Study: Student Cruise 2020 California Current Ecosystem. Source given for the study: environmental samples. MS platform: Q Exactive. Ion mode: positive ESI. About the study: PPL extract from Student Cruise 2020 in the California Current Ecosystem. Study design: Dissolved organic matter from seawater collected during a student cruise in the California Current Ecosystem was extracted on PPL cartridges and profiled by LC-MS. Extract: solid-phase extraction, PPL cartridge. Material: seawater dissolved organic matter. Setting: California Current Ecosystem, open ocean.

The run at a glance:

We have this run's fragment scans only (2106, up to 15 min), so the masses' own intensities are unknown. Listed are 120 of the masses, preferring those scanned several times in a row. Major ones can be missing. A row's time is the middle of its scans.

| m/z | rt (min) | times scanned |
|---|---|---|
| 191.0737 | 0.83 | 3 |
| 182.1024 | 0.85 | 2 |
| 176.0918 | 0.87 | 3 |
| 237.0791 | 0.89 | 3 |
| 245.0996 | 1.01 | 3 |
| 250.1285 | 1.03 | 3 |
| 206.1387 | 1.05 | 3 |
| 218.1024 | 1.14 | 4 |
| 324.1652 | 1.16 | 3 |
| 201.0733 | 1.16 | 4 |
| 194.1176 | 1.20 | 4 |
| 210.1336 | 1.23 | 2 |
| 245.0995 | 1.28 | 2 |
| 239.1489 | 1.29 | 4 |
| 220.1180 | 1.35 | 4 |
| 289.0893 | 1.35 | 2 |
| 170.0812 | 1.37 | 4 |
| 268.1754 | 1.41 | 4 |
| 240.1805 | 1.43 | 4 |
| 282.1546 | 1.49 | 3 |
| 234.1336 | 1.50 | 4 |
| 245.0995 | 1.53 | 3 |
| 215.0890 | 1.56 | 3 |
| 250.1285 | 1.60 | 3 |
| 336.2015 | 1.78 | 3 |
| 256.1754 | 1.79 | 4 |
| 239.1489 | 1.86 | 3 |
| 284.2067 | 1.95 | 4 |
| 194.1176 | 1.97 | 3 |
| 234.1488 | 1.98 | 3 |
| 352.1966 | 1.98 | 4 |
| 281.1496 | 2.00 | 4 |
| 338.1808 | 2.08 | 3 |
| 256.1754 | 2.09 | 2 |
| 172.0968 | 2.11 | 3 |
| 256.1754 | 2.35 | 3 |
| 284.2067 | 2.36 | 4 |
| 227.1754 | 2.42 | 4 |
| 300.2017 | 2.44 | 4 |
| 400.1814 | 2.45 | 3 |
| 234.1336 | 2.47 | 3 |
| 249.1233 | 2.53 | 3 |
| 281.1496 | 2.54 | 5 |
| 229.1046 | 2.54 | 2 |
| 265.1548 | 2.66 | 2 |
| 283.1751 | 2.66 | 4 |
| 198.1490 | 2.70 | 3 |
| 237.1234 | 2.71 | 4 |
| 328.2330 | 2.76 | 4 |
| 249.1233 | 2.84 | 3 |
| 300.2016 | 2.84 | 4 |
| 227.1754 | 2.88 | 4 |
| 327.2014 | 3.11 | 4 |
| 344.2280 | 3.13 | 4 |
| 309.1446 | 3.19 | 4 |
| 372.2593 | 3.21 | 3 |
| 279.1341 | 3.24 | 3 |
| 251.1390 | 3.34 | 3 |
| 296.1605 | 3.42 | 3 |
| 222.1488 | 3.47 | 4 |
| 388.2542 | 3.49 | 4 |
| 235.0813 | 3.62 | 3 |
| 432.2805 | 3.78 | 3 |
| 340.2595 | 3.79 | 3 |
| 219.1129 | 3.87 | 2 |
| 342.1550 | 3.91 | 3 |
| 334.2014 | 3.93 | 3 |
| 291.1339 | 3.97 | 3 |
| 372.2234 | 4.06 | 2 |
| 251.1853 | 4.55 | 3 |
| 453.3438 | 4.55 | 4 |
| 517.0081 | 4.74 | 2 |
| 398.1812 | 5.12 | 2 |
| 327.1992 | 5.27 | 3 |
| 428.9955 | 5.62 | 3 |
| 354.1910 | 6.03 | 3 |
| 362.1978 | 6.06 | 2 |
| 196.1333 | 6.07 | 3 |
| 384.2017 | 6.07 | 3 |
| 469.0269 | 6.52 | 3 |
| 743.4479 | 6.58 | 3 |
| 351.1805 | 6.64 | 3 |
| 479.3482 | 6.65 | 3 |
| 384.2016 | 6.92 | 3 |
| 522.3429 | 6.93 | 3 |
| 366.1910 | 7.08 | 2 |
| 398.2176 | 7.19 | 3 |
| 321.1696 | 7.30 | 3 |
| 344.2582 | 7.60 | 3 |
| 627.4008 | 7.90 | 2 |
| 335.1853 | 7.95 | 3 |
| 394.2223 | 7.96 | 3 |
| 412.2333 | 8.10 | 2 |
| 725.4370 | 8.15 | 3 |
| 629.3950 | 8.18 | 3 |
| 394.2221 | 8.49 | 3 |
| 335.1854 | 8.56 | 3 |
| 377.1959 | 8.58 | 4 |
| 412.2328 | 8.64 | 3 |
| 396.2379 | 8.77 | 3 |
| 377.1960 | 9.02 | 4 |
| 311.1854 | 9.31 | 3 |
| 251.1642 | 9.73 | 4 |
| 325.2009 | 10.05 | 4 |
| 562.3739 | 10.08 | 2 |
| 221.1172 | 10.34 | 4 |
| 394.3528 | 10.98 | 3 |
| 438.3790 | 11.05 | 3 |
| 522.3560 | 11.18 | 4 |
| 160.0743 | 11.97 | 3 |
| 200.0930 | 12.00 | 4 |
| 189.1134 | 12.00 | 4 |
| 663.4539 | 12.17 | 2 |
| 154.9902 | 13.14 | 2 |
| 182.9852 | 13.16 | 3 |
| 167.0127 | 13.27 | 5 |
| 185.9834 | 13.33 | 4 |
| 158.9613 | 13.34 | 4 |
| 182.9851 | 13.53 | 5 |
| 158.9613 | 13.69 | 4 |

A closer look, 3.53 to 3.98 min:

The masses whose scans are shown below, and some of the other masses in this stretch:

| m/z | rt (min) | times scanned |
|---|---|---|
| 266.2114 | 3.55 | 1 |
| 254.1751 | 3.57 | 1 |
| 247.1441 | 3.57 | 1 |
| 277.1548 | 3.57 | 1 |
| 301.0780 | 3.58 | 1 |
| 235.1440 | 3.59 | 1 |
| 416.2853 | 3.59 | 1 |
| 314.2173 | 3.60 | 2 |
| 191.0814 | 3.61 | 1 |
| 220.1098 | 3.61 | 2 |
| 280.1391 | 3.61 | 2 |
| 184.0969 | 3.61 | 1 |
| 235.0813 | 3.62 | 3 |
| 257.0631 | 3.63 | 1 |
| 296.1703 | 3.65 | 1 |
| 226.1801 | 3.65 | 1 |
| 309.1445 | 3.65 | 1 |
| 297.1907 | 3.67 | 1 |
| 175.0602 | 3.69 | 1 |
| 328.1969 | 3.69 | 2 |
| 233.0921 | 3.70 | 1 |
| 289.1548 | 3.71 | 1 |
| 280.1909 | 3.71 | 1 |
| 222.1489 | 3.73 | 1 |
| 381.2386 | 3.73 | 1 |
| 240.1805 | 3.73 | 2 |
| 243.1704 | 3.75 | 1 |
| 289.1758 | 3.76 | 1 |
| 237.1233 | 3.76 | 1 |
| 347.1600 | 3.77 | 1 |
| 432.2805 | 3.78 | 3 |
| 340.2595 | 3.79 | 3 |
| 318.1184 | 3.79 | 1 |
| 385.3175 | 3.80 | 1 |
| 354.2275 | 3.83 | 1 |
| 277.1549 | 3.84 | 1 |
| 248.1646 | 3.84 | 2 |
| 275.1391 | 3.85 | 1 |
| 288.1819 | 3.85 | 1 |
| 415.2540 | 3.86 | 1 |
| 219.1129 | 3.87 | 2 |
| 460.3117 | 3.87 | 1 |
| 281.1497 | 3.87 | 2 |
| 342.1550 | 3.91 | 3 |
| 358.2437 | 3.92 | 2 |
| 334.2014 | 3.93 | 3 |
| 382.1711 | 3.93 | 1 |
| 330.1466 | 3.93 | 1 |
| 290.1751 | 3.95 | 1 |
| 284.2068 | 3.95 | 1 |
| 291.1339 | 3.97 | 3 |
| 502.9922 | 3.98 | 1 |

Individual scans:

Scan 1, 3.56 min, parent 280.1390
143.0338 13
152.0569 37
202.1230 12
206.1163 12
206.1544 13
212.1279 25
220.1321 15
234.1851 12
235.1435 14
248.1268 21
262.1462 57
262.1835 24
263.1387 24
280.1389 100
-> Ion formula probably C11H22NO7+. This ion alone may not settle the call.

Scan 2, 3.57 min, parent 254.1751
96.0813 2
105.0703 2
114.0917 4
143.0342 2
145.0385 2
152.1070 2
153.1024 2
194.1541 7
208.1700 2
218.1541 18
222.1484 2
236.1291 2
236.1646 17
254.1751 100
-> Likely formula C14H23NO3 ([M+H]+, ion C14H24NO3+).

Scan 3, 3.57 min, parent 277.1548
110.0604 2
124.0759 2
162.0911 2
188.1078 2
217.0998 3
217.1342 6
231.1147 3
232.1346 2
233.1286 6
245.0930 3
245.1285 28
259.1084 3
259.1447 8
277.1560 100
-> Composition C15H21N2O3+; not identified further.

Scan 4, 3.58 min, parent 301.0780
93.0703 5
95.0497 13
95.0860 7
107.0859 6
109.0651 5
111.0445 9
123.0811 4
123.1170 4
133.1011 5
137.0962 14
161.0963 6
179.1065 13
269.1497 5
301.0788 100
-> Small ions: 137.0962 C9H13O+, 111.0445 C6H7O2+, 107.0859 C8H11+, 95.0860 C7H11+, 95.0497 C6H7O+. No formula scored well. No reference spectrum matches.

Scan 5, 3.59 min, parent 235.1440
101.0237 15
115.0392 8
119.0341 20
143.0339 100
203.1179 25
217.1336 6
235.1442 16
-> Mass differences fit CH4O to 203.1179. Ion formula probably C13H19N2O2+. Some main peaks are unassigned, so the spectrum may be mixed.

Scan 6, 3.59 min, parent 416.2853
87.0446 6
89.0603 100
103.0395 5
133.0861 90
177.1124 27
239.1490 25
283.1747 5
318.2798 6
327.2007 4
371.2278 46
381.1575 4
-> Mass differences fit C2H7N to 371.2278. Likely formula C18H38O9 ([M+NH4]+, ion C18H42NO9+). Class: Organooxygen compounds.
Chance of each structure for C18H38O9 [M+NH4]+:
3,6,9,12,15,18,21,24-octaoxahexacosan-1-ol, CCOCCOCCOCCOCCOCCOCCOCCOCCO, p=0.41
other, p=0.59

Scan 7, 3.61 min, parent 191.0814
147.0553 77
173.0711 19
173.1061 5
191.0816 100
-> Likely formula C10H10N2O2 ([M+H]+, ion C10H11N2O2+).
Chance of each structure for C10H10N2O2 [M+H]+:
3-(2-Hydroxyethyl)quinazolin-4(3H)-one, O=c1c2ccccc2ncn1CCO, p=0.10
2-[(1S)-1-hydroxyethyl]-1H-quinazolin-4-one, CC(O)c1nc(O)c2ccccc2n1, p=0.05
other, p=0.85

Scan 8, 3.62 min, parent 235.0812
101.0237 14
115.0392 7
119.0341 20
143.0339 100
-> Likely formula C9H14O7 ([M+H]+, ion C9H15O7+). Class: Carboxylic acids and derivatives.

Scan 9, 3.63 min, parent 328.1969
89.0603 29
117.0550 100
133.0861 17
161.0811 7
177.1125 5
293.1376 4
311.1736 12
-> [M+NH4]+ of C13H26O8; a weak lead is COC(=O)COCCOCCOCCOCCOCCO or something close to it.
Chance of each structure for C13H26O8 [M+NH4]+:
COC(=O)COCCOCCOCCOCCOCCO, p=0.24
other, p=0.76

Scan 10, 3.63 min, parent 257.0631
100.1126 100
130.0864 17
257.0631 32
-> Appears at about the same time as scan 8, and together they fit one molecule, C9H14O7, as [M+H]+ there and [M+Na]+ here. The ion is then C9H14NaO7+.

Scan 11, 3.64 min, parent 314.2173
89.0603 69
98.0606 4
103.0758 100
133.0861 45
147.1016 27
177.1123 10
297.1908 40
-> Mass differences fit NH3 to 297.1908. [M+NH4]+ of C13H28O7, probably hexaethylene glycol monomethyl ether, COCCOCCOCCOCCOCCOCCO. Class: Organooxygen compounds.
Chance of each structure for C13H28O7 [M+NH4]+:
hexaethylene glycol monomethyl ether, COCCOCCOCCOCCOCCOCCO, p=0.80
other, p=0.20

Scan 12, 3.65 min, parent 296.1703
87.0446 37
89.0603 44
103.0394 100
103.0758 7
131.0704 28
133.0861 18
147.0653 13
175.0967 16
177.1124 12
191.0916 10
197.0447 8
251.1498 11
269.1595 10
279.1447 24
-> Mass differences fit NH3 to 279.1447, HCN to 269.1595, CH3NO to 251.1498. Tentatively 1,4,7,10,13,16-hexaoxacyclooctadecan-2-one, O=C1COCCOCCOCCOCCOCCO1 (C12H22O7, [M+NH4]+).
Chance of each structure for C12H22O7 [M+NH4]+:
1,4,7,10,13,16-hexaoxacyclooctadecan-2-one, O=C1COCCOCCOCCOCCOCCO1, p=0.65
other, p=0.35

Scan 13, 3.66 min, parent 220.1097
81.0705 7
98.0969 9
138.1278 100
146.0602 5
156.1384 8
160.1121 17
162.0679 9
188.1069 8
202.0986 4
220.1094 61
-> Likely formula C9H18NO3P ([M+H]+, ion C9H19NO3P+). A better scan would help confirm this.

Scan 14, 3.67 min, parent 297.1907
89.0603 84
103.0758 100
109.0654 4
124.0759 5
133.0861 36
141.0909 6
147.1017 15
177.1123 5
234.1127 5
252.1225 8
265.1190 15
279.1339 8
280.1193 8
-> Elutes with scan 11, and the two masses fit one molecule, C13H28O7, as [M+NH4]+ there and [M+H]+ here. [M+H]+ of C13H28O7; a weak lead is hexaethylene glycol monomethyl ether, COCCOCCOCCOCCOCCOCCO or something close to it.
Chance of each structure for C13H28O7 [M+H]+:
hexaethylene glycol monomethyl ether, COCCOCCOCCOCCOCCOCCO, p=0.37
other, p=0.63

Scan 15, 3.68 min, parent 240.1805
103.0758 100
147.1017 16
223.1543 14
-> Tetraglyme, COCCOCCOCCOCCOC; C10H22O5, [M+NH4]+. No standard was run. Class: Organooxygen compounds.
Chance of each structure for C10H22O5 [M+NH4]+:
Tetraglyme, COCCOCCOCCOCCOC, p=0.97
other, p=0.03

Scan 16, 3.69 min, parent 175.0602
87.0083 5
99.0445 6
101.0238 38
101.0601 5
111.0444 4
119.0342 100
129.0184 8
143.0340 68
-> Composition C7H11O5+; not identified further. Class: Keto acids and derivatives.

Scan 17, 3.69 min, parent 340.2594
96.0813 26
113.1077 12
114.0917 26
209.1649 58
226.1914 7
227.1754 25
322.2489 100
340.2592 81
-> Mass differences fit H2O to 322.2489. [M+H]+ of C18H33N3O3, probably O=C1CCCCCNC(=O)CCCCCNC(=O)CCCCCN1. Class: Lactams.
Chance of each structure for C18H33N3O3 [M+H]+:
O=C1CCCCCNC(=O)CCCCCNC(=O)CCCCCN1, p=0.75
other, p=0.25

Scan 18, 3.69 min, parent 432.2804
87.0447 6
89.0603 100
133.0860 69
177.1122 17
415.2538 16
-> [M+NH4]+ of C18H38O10, probably Nonaethylene glycol, OCCOCCOCCOCCOCCOCCOCCOCCOCCO. Class: Organooxygen compounds.
Chance of each structure for C18H38O10 [M+NH4]+:
Nonaethylene glycol, OCCOCCOCCOCCOCCOCCOCCOCCOCCO, p=0.88
other, p=0.12

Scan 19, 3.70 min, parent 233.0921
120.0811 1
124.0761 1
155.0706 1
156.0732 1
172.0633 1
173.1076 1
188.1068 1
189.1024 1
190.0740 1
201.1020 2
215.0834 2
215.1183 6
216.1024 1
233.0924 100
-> Mass differences fit CO2 to 189.1024. Ion formula probably C12H13N2O3+.

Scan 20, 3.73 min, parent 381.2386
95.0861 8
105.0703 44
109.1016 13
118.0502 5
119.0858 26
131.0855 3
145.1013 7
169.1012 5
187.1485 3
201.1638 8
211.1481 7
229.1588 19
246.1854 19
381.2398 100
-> Best formula C20H32N2O5 as [M+H]+; not identified further.

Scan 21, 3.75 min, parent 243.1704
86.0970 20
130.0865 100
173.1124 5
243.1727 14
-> Likely formula C12H22N2O3 ([M+H]+, ion C12H23N2O3+). Class: Carboxylic acids and derivatives.

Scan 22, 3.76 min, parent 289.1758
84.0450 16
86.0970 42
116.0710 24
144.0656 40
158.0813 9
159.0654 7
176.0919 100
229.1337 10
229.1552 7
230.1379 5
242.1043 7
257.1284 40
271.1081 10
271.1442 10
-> Likely formula C13H24N2O5 ([M+H]+, ion C13H25N2O5+). Class: Carboxylic acids and derivatives.

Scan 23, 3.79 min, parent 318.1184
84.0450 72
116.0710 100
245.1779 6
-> Ion formula probably C13H20NO8+.

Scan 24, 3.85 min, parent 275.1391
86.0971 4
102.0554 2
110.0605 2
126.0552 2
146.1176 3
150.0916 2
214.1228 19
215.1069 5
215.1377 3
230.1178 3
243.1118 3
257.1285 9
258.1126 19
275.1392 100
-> Composition C15H19N2O3+; not identified further.

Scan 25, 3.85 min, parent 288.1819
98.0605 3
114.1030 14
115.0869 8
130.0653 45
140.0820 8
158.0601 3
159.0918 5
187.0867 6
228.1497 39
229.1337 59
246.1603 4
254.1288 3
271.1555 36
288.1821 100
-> Likely formula C15H21N5O ([M+H]+, ion C15H22N5O+). Class: Indoles and derivatives.
Chance of each structure for C15H21N5O [M+H]+:
NC(N)=NCCCCNC(=O)Cc1c[nH]c2ccccc12, p=0.48
other, p=0.52

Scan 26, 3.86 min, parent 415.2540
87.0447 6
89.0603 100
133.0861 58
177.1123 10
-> Comes out with scan 18, and together they fit one molecule, C18H38O10, as [M+NH4]+ there and [M+H]+ here. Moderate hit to Nonaethylene glycol, OCCOCCOCCOCCOCCOCCOCCOCCOCCO; C18H38O10 as [M+H]+. The formula is firmer than the structure. Belongs to Organic oxygen compounds > Organooxygen compounds.

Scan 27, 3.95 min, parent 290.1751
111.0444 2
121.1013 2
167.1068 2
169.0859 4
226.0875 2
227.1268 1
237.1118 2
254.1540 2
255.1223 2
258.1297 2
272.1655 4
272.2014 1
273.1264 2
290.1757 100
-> Composition C17H24NO3+; not identified further.

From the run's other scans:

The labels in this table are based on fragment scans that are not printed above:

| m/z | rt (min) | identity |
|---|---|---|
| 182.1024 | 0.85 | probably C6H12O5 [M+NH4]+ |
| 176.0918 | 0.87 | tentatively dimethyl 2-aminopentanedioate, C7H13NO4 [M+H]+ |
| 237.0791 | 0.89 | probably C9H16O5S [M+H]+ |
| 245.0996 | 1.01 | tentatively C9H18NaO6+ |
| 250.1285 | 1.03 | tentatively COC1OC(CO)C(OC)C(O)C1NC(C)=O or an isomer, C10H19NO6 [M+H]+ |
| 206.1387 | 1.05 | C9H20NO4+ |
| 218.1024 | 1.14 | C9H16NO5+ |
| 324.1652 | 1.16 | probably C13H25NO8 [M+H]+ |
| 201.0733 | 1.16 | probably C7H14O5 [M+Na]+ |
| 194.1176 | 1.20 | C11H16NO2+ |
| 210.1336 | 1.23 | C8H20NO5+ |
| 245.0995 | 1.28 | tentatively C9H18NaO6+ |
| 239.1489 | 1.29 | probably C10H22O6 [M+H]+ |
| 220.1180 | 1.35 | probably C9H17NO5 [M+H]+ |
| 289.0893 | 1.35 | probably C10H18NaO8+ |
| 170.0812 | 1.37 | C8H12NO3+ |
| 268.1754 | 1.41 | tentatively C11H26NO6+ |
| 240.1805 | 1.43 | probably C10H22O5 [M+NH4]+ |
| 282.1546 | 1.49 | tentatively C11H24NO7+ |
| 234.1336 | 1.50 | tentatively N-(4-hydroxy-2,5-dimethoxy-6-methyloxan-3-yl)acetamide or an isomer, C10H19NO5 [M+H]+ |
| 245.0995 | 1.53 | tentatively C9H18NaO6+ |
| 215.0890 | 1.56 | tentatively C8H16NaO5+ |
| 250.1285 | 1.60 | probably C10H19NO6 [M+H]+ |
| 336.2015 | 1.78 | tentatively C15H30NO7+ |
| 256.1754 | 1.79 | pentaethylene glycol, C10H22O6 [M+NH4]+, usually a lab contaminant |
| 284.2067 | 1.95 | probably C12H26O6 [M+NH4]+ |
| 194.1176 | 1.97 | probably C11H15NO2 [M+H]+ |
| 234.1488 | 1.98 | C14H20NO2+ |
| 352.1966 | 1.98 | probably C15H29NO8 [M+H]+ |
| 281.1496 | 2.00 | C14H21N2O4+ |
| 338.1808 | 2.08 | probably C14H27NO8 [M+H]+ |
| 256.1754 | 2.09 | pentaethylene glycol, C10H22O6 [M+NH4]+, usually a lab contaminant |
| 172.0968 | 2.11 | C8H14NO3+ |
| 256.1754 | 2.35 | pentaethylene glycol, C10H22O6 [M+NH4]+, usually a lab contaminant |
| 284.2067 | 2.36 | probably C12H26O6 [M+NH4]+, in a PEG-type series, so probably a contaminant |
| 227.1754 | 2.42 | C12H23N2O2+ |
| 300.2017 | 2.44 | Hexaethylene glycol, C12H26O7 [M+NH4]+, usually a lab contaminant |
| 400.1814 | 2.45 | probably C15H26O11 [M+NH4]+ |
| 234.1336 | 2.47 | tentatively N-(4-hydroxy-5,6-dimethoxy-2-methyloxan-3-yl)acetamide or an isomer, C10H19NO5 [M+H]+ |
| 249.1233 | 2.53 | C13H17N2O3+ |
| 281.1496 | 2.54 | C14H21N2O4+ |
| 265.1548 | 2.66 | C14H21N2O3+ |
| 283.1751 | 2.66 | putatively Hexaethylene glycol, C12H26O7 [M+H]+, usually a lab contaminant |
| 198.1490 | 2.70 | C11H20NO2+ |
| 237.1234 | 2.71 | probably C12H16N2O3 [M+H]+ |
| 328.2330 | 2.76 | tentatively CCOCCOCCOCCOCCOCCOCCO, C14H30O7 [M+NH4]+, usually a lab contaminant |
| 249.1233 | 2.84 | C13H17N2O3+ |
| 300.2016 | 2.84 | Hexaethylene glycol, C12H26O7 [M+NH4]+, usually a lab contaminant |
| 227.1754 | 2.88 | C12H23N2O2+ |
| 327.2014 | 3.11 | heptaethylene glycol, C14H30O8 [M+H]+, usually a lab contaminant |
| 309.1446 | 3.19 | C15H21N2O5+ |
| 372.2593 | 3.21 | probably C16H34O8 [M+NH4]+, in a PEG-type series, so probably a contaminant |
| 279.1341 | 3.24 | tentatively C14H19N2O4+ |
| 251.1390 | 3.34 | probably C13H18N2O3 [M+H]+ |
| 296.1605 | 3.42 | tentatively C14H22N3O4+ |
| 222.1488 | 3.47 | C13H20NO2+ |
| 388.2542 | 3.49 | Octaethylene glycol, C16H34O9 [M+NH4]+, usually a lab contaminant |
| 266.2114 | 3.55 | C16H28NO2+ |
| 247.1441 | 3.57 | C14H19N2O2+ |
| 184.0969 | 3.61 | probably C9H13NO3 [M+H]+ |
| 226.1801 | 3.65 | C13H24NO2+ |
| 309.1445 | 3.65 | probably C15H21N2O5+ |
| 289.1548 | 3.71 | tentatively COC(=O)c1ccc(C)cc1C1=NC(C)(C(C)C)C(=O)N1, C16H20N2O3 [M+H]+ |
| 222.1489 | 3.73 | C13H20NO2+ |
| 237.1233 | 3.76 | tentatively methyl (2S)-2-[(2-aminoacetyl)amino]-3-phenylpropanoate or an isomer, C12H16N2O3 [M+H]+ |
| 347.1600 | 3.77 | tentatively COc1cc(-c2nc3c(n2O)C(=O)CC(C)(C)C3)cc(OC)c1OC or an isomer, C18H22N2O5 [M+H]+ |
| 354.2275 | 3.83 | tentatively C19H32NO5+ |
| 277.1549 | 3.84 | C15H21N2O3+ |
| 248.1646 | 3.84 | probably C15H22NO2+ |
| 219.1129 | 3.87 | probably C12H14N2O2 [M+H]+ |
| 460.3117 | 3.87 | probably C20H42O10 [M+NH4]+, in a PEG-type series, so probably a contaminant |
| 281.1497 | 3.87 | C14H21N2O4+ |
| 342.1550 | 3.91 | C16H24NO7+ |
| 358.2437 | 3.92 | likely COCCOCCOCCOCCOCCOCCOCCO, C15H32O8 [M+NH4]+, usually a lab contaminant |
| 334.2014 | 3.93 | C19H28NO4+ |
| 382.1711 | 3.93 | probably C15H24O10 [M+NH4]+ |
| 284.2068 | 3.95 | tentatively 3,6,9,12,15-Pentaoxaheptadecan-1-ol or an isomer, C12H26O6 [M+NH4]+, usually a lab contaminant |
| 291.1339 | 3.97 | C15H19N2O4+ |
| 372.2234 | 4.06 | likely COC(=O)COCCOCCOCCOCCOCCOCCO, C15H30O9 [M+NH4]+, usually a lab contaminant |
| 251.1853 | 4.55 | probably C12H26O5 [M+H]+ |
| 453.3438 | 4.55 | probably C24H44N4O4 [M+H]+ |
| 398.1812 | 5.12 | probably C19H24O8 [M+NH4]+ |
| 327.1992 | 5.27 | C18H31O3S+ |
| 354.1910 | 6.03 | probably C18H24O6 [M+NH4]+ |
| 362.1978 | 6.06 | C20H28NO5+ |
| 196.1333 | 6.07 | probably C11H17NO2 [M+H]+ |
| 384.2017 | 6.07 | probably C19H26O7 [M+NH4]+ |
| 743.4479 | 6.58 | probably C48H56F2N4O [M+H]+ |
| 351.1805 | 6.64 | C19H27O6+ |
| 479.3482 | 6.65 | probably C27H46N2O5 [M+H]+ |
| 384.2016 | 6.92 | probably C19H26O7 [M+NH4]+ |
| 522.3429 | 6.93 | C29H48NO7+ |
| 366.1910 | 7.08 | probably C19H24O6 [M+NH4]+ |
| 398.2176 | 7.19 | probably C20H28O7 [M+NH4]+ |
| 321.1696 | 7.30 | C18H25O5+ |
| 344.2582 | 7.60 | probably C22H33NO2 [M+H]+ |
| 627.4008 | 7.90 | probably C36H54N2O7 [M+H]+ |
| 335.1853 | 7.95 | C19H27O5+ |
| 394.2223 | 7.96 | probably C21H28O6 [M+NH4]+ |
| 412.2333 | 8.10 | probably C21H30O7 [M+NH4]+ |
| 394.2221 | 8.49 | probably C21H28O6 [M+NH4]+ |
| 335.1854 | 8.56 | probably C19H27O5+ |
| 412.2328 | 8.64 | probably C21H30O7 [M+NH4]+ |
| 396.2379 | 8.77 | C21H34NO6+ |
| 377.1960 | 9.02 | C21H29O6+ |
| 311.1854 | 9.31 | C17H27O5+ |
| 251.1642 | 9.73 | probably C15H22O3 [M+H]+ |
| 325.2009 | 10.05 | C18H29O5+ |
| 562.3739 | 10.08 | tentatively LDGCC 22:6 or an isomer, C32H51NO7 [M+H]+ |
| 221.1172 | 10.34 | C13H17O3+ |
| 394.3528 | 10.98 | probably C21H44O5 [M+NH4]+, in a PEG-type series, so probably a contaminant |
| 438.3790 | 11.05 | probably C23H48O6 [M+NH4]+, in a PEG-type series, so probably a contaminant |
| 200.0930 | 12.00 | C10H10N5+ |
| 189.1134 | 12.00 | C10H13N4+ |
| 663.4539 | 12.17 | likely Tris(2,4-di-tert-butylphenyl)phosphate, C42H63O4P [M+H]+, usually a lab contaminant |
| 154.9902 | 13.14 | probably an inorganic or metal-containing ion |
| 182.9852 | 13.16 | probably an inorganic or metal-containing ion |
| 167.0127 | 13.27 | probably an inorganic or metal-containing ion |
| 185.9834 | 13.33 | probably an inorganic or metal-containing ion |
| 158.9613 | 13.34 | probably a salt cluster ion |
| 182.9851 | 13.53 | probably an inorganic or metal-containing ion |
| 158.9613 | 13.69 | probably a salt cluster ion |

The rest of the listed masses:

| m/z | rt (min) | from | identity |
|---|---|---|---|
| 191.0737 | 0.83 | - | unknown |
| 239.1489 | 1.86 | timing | probably [M+H]+ of the molecule that gives 256.1754 (pentaethylene glycol), usually a lab contaminant |
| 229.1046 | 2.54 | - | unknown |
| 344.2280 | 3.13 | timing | probably [M+NH4]+ of the molecule that gives 327.2014 (heptaethylene glycol), usually a lab contaminant |
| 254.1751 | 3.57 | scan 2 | probably C14H23NO3 [M+H]+ |
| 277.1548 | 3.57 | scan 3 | C15H21N2O3+ |
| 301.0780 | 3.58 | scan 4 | unknown |
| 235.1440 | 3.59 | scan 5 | tentatively C13H19N2O2+ (the spectrum may be mixed) |
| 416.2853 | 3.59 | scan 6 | probably C18H38O9 [M+NH4]+, in a PEG-type series, so probably a contaminant |
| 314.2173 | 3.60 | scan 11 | likely hexaethylene glycol monomethyl ether, C13H28O7 [M+NH4]+, usually a lab contaminant |
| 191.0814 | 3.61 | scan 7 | probably C10H10N2O2 [M+H]+ |
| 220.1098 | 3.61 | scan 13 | probably C9H18NO3P [M+H]+ |
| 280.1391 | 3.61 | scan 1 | tentatively C11H22NO7+ |
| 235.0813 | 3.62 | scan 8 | probably C9H14O7 [M+H]+ |
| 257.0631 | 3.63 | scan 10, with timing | probably [M+Na]+ of the molecule that gives 235.0813 (C9H14O7) |
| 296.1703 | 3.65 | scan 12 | tentatively 1,4,7,10,13,16-hexaoxacyclooctadecan-2-one, C12H22O7 [M+NH4]+, usually a lab contaminant |
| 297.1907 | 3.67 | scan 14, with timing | probably [M+H]+ of the molecule that gives 314.2173 (likely hexaethylene glycol monomethyl ether), usually a lab contaminant |
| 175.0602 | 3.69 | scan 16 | C7H11O5+ |
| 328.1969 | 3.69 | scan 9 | tentatively COC(=O)COCCOCCOCCOCCOCCO or an isomer, C13H26O8 [M+NH4]+, usually a lab contaminant |
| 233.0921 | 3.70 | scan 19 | tentatively C12H13N2O3+ |
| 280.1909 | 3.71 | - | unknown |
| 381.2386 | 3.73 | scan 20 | probably C20H32N2O5 [M+H]+ |
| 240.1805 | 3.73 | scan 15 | Tetraglyme, C10H22O5 [M+NH4]+, usually a lab contaminant |
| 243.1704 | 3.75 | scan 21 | probably C12H22N2O3 [M+H]+ |
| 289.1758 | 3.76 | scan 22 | probably C13H24N2O5 [M+H]+ |
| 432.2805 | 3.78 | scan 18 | likely Nonaethylene glycol, C18H38O10 [M+NH4]+, usually a lab contaminant |
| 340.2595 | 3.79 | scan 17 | likely O=C1CCCCCNC(=O)CCCCCNC(=O)CCCCCN1, C18H33N3O3 [M+H]+, usually a lab contaminant |
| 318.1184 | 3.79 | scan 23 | tentatively C13H20NO8+ |
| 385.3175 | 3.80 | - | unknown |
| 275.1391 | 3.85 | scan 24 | C15H19N2O3+ |
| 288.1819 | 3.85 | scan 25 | probably C15H21N5O [M+H]+ |
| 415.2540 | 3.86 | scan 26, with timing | probably [M+H]+ of the molecule that gives 432.2805 (likely Nonaethylene glycol), usually a lab contaminant |
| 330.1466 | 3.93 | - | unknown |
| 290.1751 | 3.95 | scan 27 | C17H24NO3+ |
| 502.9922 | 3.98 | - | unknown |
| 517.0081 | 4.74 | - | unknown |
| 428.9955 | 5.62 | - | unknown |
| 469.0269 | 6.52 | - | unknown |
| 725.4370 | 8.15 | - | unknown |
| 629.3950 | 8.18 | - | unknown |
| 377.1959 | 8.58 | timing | probably [M+H-H2O]+ of the molecule that gives 412.2328 (C21H30O7) |
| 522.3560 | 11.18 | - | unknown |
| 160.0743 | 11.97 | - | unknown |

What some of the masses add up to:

- At 1.79 min, 2 masses probably come from one molecule, pentaethylene glycol (C10H22O6), usually a lab contaminant: 256.1754 [M+NH4]+ and 239.1489 [M+H]+.
- At 3.11 min, 2 masses probably come from one molecule, heptaethylene glycol (C14H30O8), usually a lab contaminant: 327.2014 [M+H]+ and 344.2280 [M+NH4]+.
- At 3.60 min, 2 masses probably come from one molecule, likely hexaethylene glycol monomethyl ether (C13H28O7), usually a lab contaminant: 314.2173 [M+NH4]+ and 297.1907 [M+H]+.
- At 3.62 min, 2 masses probably come from one molecule, C9H14O7: 235.0813 [M+H]+ and 257.0631 [M+Na]+.
- At 3.78 min, 2 masses probably come from one molecule, likely Nonaethylene glycol (C18H38O10), usually a lab contaminant: 432.2805 [M+NH4]+ and 415.2540 [M+H]+.
- At 8.64 min, 2 masses probably come from one molecule, C21H30O7: 412.2328 [M+NH4]+ and 377.1959 [M+H-H2O]+.